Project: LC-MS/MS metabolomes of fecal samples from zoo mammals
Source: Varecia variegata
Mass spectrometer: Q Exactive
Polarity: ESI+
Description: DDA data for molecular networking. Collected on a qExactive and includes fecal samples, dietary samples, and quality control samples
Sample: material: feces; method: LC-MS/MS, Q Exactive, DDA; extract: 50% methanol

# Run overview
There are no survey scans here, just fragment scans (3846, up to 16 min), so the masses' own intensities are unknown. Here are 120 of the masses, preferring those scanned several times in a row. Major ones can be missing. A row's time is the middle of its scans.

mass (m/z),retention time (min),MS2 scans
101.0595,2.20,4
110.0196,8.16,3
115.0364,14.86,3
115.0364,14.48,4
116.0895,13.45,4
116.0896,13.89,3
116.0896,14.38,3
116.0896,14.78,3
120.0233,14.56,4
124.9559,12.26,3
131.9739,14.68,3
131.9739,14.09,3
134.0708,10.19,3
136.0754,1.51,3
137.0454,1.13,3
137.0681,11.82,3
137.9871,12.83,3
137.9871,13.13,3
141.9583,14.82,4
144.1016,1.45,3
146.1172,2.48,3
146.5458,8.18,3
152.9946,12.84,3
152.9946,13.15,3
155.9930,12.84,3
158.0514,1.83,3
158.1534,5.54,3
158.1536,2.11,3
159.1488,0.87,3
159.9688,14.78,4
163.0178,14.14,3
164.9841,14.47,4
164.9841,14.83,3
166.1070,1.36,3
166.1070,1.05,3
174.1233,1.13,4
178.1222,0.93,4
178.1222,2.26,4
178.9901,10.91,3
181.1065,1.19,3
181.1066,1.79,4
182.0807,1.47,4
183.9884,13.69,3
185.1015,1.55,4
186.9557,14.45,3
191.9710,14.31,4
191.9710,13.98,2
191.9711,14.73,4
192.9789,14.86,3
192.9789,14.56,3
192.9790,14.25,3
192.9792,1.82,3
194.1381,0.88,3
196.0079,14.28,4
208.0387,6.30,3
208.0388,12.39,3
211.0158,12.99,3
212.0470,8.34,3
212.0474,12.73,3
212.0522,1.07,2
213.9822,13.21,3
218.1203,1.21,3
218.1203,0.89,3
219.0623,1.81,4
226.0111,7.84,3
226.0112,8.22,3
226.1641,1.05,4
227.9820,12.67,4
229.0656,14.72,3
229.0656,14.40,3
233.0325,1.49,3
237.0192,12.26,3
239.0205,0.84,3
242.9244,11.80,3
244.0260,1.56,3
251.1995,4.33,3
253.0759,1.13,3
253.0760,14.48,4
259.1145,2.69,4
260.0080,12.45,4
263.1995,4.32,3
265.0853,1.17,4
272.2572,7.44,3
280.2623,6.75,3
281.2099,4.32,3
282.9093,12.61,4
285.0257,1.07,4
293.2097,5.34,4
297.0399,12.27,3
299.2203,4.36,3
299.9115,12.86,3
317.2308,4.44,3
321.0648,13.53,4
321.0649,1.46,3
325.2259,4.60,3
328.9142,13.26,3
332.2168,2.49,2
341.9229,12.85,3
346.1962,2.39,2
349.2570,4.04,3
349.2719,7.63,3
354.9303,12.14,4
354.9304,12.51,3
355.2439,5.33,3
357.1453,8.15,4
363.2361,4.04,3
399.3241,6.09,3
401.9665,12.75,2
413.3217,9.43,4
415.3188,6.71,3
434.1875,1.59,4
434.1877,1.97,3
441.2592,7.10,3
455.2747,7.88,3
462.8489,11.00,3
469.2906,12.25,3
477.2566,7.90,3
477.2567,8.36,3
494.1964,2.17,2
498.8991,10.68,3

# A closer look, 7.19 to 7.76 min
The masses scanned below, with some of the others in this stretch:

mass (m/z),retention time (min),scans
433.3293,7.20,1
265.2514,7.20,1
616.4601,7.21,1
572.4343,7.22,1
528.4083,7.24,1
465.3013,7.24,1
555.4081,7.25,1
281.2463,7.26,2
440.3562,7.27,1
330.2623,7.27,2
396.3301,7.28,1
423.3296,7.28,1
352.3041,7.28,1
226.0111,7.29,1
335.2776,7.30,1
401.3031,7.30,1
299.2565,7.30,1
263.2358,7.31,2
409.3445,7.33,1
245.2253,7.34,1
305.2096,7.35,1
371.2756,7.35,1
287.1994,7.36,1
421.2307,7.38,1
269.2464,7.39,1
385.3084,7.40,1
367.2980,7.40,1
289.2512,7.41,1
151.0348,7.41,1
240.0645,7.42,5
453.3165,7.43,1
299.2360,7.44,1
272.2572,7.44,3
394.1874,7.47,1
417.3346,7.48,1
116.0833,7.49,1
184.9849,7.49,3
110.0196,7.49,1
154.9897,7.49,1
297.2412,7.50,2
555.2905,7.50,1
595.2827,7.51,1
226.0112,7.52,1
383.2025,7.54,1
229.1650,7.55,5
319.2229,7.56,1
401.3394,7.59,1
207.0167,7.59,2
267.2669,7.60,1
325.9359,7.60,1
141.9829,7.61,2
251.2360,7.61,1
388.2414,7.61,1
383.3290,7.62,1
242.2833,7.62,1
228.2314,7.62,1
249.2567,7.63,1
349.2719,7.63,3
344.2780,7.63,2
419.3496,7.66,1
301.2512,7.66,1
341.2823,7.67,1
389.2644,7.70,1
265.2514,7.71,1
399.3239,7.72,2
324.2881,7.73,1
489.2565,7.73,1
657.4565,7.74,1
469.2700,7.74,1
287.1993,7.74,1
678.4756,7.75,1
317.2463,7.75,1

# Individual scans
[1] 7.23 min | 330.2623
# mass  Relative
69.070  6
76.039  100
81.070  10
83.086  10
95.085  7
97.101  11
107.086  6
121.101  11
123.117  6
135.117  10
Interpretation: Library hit: 3-hydroxyhexadecanoyl glycine; C18H35NO4; [M+H]+; OC(CCCCCCCCCCCCC)CC(=O)NCC(=O)O. Chain, branch and double-bond positions are not determined. Class: Organic acids and derivatives / Carboxylic acids and derivatives.
Assigned peaks: 69.070 C5H9+; 76.039 C2H6NO2+; 81.070 C6H9+; 83.086 C6H11+; 95.085 C7H11+; 97.101 C7H13+; 107.086 C8H11+; 121.101 C9H13+; 123.117 C9H15+; 135.117 C10H15+

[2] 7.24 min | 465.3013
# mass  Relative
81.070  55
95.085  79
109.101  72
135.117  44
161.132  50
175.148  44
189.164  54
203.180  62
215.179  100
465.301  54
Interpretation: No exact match. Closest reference: 5beta-Cholestane-3alpha,7alpha,26-triol, CC(CO)CCCC(C)C1CCC2C3C(O)CC4CC(O)CCC4(C)C3CCC12C ([M+H-2H2O]+ 385.3465), shifted by +79.9568 (+O3S). Ion formula C27H45O4S+. Likely change: sulfate added. Treat the relationship as a lead only.
Assigned peaks: 95.085 C7H11+; 109.101 C8H13+; 135.117 C10H15+; 161.132 C12H17+; 175.148 C13H19+; 189.164 C14H21+; 203.180 C15H23+; 215.179 C16H23+; 465.301 C27H45O4S+ (precursor)

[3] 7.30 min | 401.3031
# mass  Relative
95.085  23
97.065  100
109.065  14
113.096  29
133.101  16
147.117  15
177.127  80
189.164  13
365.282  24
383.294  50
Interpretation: Ion C26H41O3+, likely [M+H]+ of C26H40O3; structure open. (p = 0.86). Likely class: Steroids and steroid derivatives.
Chance of each structure for C26H40O3 [M+H]+: CCC(=O)CCC(C)C1CCC2C3C(O)CC4=CC(=O)CCC4(C)C3CCC12C 5%; CC(CCC(C)C1CCC2C3CCC4=CC(=O)CCC4(C)C3CCC12C)C(=O)O 3%; CCC(=O)CCC(C)C1CCC2C3CCC4=CC(=O)CCC4(C)C3(O)CCC12C 3%; not listed 89%
Assigned peaks: 95.085 C7H11+; 97.065 C6H9O+; 109.065 C7H9O+; 113.096 C7H13O+; 133.101 C10H13+; 147.117 C11H15+; 177.127 C12H17O+; 189.164 C14H21+; 365.282 C26H37O+ (loss of 2 H2O); 383.294 C26H39O2+ (loss of H2O)

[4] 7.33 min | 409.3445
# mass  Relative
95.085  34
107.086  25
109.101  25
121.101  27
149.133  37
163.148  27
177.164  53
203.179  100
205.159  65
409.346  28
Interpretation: The ion is C29H45O+. (p = 0.99). Likely class: Prenol lipids.
Assigned peaks: 95.085 C7H11+; 107.086 C8H11+; 109.101 C8H13+; 121.101 C9H13+; 149.133 C11H17+; 163.148 C12H19+; 177.164 C13H21+; 203.179 C15H23+; 205.159 C14H21O+; 409.346 C29H45O+ (precursor)

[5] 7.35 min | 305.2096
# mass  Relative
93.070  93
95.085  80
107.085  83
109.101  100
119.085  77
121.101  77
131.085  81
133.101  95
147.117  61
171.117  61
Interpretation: The ion is C19H29O3+. (p = 0.99).
Assigned peaks: 93.070 C7H9+; 95.085 C7H11+; 107.085 C8H11+ (loss of C11H18O3); 109.101 C8H13+ (loss of C11H16O3); 119.085 C9H11+ (loss of C10H18O3); 121.101 C9H13+ (loss of C10H16O3); 131.085 C10H11+ (loss of C9H18O3); 133.101 C10H13+ (loss of C9H16O3); 147.117 C11H15+ (loss of C8H14O3); 171.117 C13H15+ (loss of C6H14O3)

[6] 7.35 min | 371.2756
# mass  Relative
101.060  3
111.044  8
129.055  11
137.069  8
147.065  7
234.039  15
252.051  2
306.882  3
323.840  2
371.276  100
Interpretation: Fragments with one fitting formula: 147.065 C6H11O4+, 129.055 C6H9O3+, 111.044 C6H7O2+, 101.060 C5H9O2+. No formula scored well. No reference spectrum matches.

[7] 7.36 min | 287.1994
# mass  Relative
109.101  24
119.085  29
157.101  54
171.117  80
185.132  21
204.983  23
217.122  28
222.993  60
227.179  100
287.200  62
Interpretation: The ion is C19H27O2+. (p = 0.99).
Assigned peaks: 109.101 C8H13+ (loss of C11H14O2); 119.085 C9H11+ (loss of C10H16O2); 157.101 C12H13+ (loss of C7H14O2); 171.117 C13H15+ (loss of C6H12O2); 185.132 C14H17+ (loss of C5H10O2); 217.122 C14H17O2+ (loss of C5H10); 227.179 C17H23+ (loss of C2H4O2); 287.200 C19H27O2+ (precursor)

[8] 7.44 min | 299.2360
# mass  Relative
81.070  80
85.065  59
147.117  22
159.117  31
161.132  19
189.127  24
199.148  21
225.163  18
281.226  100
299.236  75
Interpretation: [M+H-H2O]+, C21H32O2, CC(=O)C1CCC2C3CC=C4CC(O)CCC4(C)C3CCC12C, pregnenolone [level 2]. (Lipids and lipid-like molecules > Steroids and steroid derivatives).
Assigned peaks: 81.070 C6H9+; 85.065 C5H9O+; 147.117 C11H15+ (loss of C10H16O); 159.117 C12H15+ (loss of C9H16O); 161.132 C12H17+ (loss of C9H14O); 189.127 C13H17O+ (loss of C8H14); 199.148 C15H19+ (loss of C6H12O); 225.163 C17H21+ (loss of C4H10O); 281.226 C21H29+ (loss of H2O); 299.236 C21H31O+ (precursor)

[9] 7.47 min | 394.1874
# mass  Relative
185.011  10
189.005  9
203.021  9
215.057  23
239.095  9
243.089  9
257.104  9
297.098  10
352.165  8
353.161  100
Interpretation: Ranked ion formulas (unconfirmed): C19H29N3O4P+ 0.08. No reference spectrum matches.

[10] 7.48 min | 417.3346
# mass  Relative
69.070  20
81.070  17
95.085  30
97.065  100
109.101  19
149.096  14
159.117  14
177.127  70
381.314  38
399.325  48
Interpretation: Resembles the [M+H]+ spectrum of 7alpha-Hydroxy-4-cholesten-3-one (CC(C)CCCC(C)C1CCC2C3C(O)C=C4CC(=O)CCC4(C)C3CCC12C, m/z 401.3414); the precursor differs by +O. That gives C27H44O3 ([M+H]+). Reads as an extra oxygen (hydroxylated or oxidized form). The link is tentative.
Assigned peaks: 69.070 C5H9+; 81.070 C6H9+; 95.085 C7H11+; 97.065 C6H9O+; 149.096 C10H13O+; 159.117 C12H15+; 177.127 C12H17O+; 381.314 C27H41O+ (loss of 2 H2O); 399.325 C27H43O2+ (loss of H2O)

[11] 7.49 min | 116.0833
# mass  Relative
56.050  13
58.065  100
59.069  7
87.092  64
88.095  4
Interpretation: Fragments with one fitting formula: 58.065 C3H8N+, 56.050 C3H6N+. No formula scored well. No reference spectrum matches.

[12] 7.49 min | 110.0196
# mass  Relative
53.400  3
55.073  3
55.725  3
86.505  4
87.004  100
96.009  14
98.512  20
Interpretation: Reads as inorganic or metal-containing ion. A better scan would help confirm this. (p = 0.90)

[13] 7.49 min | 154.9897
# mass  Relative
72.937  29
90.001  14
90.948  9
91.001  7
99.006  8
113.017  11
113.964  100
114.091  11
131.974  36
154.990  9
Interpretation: Probably not a sample metabolite as such: iron adduct ion, FeC4H7N2O+. (p = 0.91)

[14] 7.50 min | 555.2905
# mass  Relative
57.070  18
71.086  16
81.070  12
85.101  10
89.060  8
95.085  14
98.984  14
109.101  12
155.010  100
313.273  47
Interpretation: Probably LPI 16:0, C25H49O12P, as [M+H-H2O]+. (p = 0.82).
Assigned peaks: 57.070 C4H9+; 71.086 C5H11+; 81.070 C6H9+; 85.101 C6H13+; 89.060 C4H9O2+; 95.085 C7H11+; 98.984 H4O4P+; 109.101 C8H13+; 155.010 C3H8O5P+; 313.273 C19H37O3+

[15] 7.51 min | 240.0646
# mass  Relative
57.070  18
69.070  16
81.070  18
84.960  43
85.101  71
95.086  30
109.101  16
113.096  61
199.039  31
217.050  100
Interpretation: Probably not a sample metabolite as such: calcium adduct ion, CaC8H14N3O3+. A better scan would help confirm this. (p = 0.82)

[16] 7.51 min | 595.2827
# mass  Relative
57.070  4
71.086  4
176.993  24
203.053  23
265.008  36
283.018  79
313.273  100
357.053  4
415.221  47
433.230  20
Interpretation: Probably LPI 16:0, C25H49O12P, as [M+Na]+. (p = 0.83).
Assigned peaks: 57.070 C4H9+; 71.086 C5H11+; 176.993 C3H7NaO5P+; 203.053 C6H12NaO6+; 265.008 C6H11NaO8P+; 283.018 C6H13NaO9P+; 313.273 C19H37O3+; 415.221 C19H37NaO6P+ (loss of C6H12O6)

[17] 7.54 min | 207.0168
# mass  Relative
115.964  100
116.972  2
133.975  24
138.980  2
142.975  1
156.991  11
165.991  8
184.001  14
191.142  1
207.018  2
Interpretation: Reads as inorganic or metal-containing ion. (p = 0.80)

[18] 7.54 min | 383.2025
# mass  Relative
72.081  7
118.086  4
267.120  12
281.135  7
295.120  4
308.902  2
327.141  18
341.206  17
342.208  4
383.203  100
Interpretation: [M+Na]+ of C18H32O7; best candidate, uncertain: Tributyl citrate, CCCCOC(=O)CC(O)(CC(=O)OCCCC)C(=O)OCCCC. (p = 0.70). Likely class: Carboxylic acids and derivatives.
Chance of each structure for C18H32O7 [M+Na]+: Tributyl citrate, CCCCOC(=O)CC(O)(CC(=O)OCCCC)C(=O)OCCCC 70%; tris(2-methylpropyl) 2-hydroxypropane-1,2,3-tricarboxylate, CC(C)COC(=O)CC(O)(CC(=O)OCC(C)C)C(=O)OCC(C)C 12%; not listed 18%
Assigned peaks: 267.120 C12H20NaO5+ (loss of C6H12O2); 281.135 C13H22NaO5+ (loss of C5H10O2); 327.141 C14H24NaO7+ (loss of C4H8); 383.203 C18H32NaO7+ (precursor)

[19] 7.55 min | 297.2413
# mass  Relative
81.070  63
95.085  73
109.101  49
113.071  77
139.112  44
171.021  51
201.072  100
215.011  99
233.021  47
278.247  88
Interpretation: The ion is C18H33O3+. Some main peaks are unassigned, so the spectrum may be mixed.

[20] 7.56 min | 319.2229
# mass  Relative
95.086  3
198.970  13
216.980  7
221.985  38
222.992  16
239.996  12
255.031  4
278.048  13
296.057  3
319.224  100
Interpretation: The ion is C18H32NaO3+. This ion alone may not settle the call.

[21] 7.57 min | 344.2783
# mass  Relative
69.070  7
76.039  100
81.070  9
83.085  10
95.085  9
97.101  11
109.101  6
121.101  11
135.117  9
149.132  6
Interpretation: The ion is C19H38NO4+. (p = 1.00). Likely class: Carboxylic acids and derivatives.
Assigned peaks: 69.070 C5H9+; 76.039 C2H6NO2+; 81.070 C6H9+; 83.085 C6H11+; 95.085 C7H11+; 97.101 C7H13+; 109.101 C8H13+; 121.101 C9H13+; 135.117 C10H15+; 149.132 C11H17+

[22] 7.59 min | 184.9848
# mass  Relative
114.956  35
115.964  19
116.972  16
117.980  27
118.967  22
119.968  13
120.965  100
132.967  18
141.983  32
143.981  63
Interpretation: Reads as inorganic or metal-containing ion. (p = 0.80)

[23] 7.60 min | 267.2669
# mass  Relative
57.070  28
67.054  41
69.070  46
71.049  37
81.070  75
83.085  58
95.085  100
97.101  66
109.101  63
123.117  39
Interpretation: A weak lead: FOH 18:2, C18H34O, [M+H]+. (p = 0.53).
Assigned peaks: 57.070 C4H9+; 67.054 C5H7+; 69.070 C5H9+ (loss of C13H26O); 71.049 C4H7O+ (loss of C14H28); 81.070 C6H9+ (loss of C12H26O); 83.085 C6H11+ (loss of C12H24O); 95.085 C7H11+ (loss of C11H24O); 97.101 C7H13+ (loss of C11H22O); 109.101 C8H13+ (loss of C10H22O); 123.117 C9H15+ (loss of C9H20O)

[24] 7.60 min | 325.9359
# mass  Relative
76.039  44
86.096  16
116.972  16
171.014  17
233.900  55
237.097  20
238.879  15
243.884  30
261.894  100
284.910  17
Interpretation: Reads as inorganic or metal-containing ion. A better scan would help confirm this. (p = 0.78)

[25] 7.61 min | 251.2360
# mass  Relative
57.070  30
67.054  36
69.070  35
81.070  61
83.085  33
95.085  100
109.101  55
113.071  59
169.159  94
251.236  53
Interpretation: Ion C17H31O+, likely [M+H]+ of C17H30O; structure open. (p = 0.83). Likely class: Organooxygen compounds.
Chance of each structure for C17H30O [M+H]+: CCCCCCCCC(=O)C=CC1CCCCC1 (in silico) 11%; not listed 89%
Assigned peaks: 57.070 C4H9+ (loss of C13H22O); 67.054 C5H7+ (loss of C12H24O); 69.070 C5H9+ (loss of C12H22O); 81.070 C6H9+ (loss of C11H22O); 83.085 C6H11+ (loss of C11H20O); 95.085 C7H11+ (loss of C10H20O); 109.101 C8H13+ (loss of C9H18O); 169.159 C11H21O+ (loss of C6H10); 251.236 C17H31O+ (precursor)

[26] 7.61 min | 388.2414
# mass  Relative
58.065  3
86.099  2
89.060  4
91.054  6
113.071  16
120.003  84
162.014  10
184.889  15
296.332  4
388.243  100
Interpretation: Fragments with one fitting formula: 113.071 C5H9N2O+, 91.054 C7H7+. No formula scored well. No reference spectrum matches.

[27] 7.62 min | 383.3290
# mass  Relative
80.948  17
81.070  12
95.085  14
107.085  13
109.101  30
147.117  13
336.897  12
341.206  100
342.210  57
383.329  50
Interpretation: Best ion formula, uncertain: C27H43O+.

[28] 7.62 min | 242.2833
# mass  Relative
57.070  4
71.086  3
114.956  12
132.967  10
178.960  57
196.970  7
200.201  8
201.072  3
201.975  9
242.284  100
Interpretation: Fragments with one fitting formula: 71.086 C5H11+, 57.070 C4H9+. No formula scored well. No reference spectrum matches.

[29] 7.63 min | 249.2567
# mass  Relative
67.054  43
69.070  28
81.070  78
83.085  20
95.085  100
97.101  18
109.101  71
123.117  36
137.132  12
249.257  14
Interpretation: Appears at about the same time as scan 23, and the two masses fit one molecule, C18H34O, as [M+H]+ there and [M+H-H2O]+ here. So this ion is probably C18H33+.
Assigned peaks: 67.054 C5H7+ (loss of C13H26); 69.070 C5H9+ (loss of C13H24); 81.070 C6H9+ (loss of C12H24); 83.085 C6H11+ (loss of C12H22); 95.085 C7H11+ (loss of C11H22); 97.101 C7H13+ (loss of C11H20); 109.101 C8H13+ (loss of C10H20); 123.117 C9H15+ (loss of C9H18); 137.132 C10H17+ (loss of C8H16); 249.257 C18H33+ (precursor)

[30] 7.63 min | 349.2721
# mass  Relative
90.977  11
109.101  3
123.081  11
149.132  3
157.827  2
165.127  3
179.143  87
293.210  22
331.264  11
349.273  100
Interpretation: The ion is C22H37O3+. (p = 0.99).
Assigned peaks: 123.081 C8H11O+; 179.143 C12H19O+ (loss of C10H18O2); 331.264 C22H35O2+ (loss of H2O); 349.273 C22H37O3+ (precursor)

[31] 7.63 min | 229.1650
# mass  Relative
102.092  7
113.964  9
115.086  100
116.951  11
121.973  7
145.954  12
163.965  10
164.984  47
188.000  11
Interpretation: The ion is C10H21N4O2+. (p = 0.99).
Assigned peaks: 102.092 C5H12NO+ (loss of C5H9N3O); 115.086 C5H11N2O+ (loss of C5H10N2O)

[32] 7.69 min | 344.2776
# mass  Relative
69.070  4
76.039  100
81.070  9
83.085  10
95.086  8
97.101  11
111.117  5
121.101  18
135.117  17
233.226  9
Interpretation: The ion is C19H38NO4+. (p = 1.00). Likely class: Carboxylic acids and derivatives.
Assigned peaks: 69.070 C5H9+; 76.039 C2H6NO2+; 81.070 C6H9+; 83.085 C6H11+; 95.086 C7H11+; 97.101 C7H13+; 111.117 C8H15+; 121.101 C9H13+; 135.117 C10H15+; 233.226 C17H29+

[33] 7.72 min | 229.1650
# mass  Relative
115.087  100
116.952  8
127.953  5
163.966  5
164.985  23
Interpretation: The ion is C10H21N4O2+. (p = 0.99).
Assigned peaks: 115.087 C5H11N2O+ (loss of C5H10N2O)

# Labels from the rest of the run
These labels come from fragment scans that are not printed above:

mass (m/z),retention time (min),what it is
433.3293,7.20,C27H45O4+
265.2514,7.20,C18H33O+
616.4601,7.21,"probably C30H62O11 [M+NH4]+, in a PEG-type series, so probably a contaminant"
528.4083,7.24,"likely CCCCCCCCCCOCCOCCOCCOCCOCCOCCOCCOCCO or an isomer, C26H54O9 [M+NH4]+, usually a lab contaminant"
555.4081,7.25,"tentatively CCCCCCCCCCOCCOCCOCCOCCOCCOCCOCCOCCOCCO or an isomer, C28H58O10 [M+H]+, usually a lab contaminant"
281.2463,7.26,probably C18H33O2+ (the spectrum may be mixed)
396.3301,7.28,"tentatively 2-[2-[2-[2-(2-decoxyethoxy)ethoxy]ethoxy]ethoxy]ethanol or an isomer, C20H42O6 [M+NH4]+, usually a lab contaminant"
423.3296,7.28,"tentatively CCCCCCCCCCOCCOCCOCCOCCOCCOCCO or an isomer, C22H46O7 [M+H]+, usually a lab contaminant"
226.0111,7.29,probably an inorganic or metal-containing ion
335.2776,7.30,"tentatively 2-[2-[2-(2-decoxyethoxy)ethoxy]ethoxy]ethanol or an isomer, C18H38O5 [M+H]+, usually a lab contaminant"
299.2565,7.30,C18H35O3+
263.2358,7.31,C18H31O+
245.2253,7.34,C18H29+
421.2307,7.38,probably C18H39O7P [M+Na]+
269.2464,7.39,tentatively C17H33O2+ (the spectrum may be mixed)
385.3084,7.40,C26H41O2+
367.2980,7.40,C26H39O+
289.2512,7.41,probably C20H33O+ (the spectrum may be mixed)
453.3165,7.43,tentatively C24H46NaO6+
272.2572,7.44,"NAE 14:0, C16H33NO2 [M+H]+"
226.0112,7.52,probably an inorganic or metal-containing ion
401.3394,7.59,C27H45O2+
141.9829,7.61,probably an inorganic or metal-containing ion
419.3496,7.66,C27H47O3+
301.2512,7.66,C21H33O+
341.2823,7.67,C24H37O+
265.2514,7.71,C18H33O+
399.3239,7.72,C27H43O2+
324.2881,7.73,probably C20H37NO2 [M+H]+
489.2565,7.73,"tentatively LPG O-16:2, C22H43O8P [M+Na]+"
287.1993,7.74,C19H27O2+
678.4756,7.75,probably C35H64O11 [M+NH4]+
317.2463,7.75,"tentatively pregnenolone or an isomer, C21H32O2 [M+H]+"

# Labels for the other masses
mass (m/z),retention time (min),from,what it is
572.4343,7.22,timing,"probably [M+NH4]+ of the molecule that gives 555.4081 (tentatively CCCCCCCCCCOCCOCCOCCOCCOCCOCCOCCOCCOCCO or an isomer), usually a lab contaminant"
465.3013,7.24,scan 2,C27H45O4S+
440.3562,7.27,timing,"probably [M+NH4]+ of the molecule that gives 423.3296 (tentatively CCCCCCCCCCOCCOCCOCCOCCOCCOCCO or an isomer), usually a lab contaminant"
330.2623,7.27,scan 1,"putatively 3-hydroxyhexadecanoyl glycine or an isomer, C18H35NO4 [M+H]+"
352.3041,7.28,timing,"probably [M+NH4]+ of the molecule that gives 335.2776 (C18H38O5), usually a lab contaminant"
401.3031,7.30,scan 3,probably C26H40O3 [M+H]+
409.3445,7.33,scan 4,C29H45O+
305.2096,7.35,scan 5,C19H29O3+
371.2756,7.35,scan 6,unknown
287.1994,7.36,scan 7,C19H27O2+
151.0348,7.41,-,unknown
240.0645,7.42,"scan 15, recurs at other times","probably a calcium adduct ion (perhaps background, or a peak's tail)"
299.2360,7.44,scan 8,"putatively pregnenolone, C21H32O2 [M+H-H2O]+"
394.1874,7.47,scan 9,unknown
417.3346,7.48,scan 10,probably C27H44O3 [M+H]+
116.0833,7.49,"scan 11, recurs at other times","unknown (perhaps background, or a peak's tail)"
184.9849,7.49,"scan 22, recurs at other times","probably an inorganic or metal-containing ion (perhaps background, or a peak's tail)"
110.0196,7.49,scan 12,probably an inorganic or metal-containing ion
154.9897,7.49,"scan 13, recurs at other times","probably an iron adduct ion (perhaps background, or a peak's tail)"
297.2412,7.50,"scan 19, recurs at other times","probably C18H33O3+ (the spectrum may be mixed) (perhaps background, or a peak's tail)"
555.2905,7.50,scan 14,"likely LPI 16:0, C25H49O12P [M+H-H2O]+"
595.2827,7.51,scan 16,"likely LPI 16:0, C25H49O12P [M+Na]+"
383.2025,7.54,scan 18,"tentatively Tributyl citrate, C18H32O7 [M+Na]+, usually a lab contaminant"
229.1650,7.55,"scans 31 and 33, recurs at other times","C10H21N4O2+ (perhaps background, or a peak's tail)"
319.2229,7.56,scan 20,probably C18H32NaO3+
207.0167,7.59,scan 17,probably an inorganic or metal-containing ion
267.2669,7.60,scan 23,"tentatively FOH 18:2, C18H34O [M+H]+"
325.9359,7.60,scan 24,probably an inorganic or metal-containing ion
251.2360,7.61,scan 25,probably C17H30O [M+H]+
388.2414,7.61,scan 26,unknown
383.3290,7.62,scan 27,tentatively C27H43O+
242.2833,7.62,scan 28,unknown
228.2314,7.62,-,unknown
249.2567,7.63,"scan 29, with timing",probably [M+H-H2O]+ of the molecule that gives 267.2669 (tentatively FOH 18:2)
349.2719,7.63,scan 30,C22H37O3+
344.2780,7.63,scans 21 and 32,C19H38NO4+
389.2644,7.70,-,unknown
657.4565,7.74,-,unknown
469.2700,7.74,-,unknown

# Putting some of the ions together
- At 7.25 min, 2 masses probably come from one molecule, tentatively CCCCCCCCCCOCCOCCOCCOCCOCCOCCOCCOCCOCCO or an isomer (C28H58O10), usually a lab contaminant: 555.4081 [M+H]+ and 572.4343 [M+NH4]+.
- At 7.28 min, 2 masses probably come from one molecule, tentatively CCCCCCCCCCOCCOCCOCCOCCOCCOCCO or an isomer (C22H46O7), usually a lab contaminant: 423.3296 [M+H]+ and 440.3562 [M+NH4]+.
- At 7.30 min, 2 masses probably come from one molecule, tentatively 2-[2-[2-(2-decoxyethoxy)ethoxy]ethoxy]ethanol or an isomer (C18H38O5), usually a lab contaminant: 335.2776 [M+H]+ and 352.3041 [M+NH4]+.
- At 7.60 min, 2 masses probably come from one molecule, tentatively FOH 18:2 (C18H34O): 267.2669 [M+H]+ and 249.2567 [M+H-H2O]+.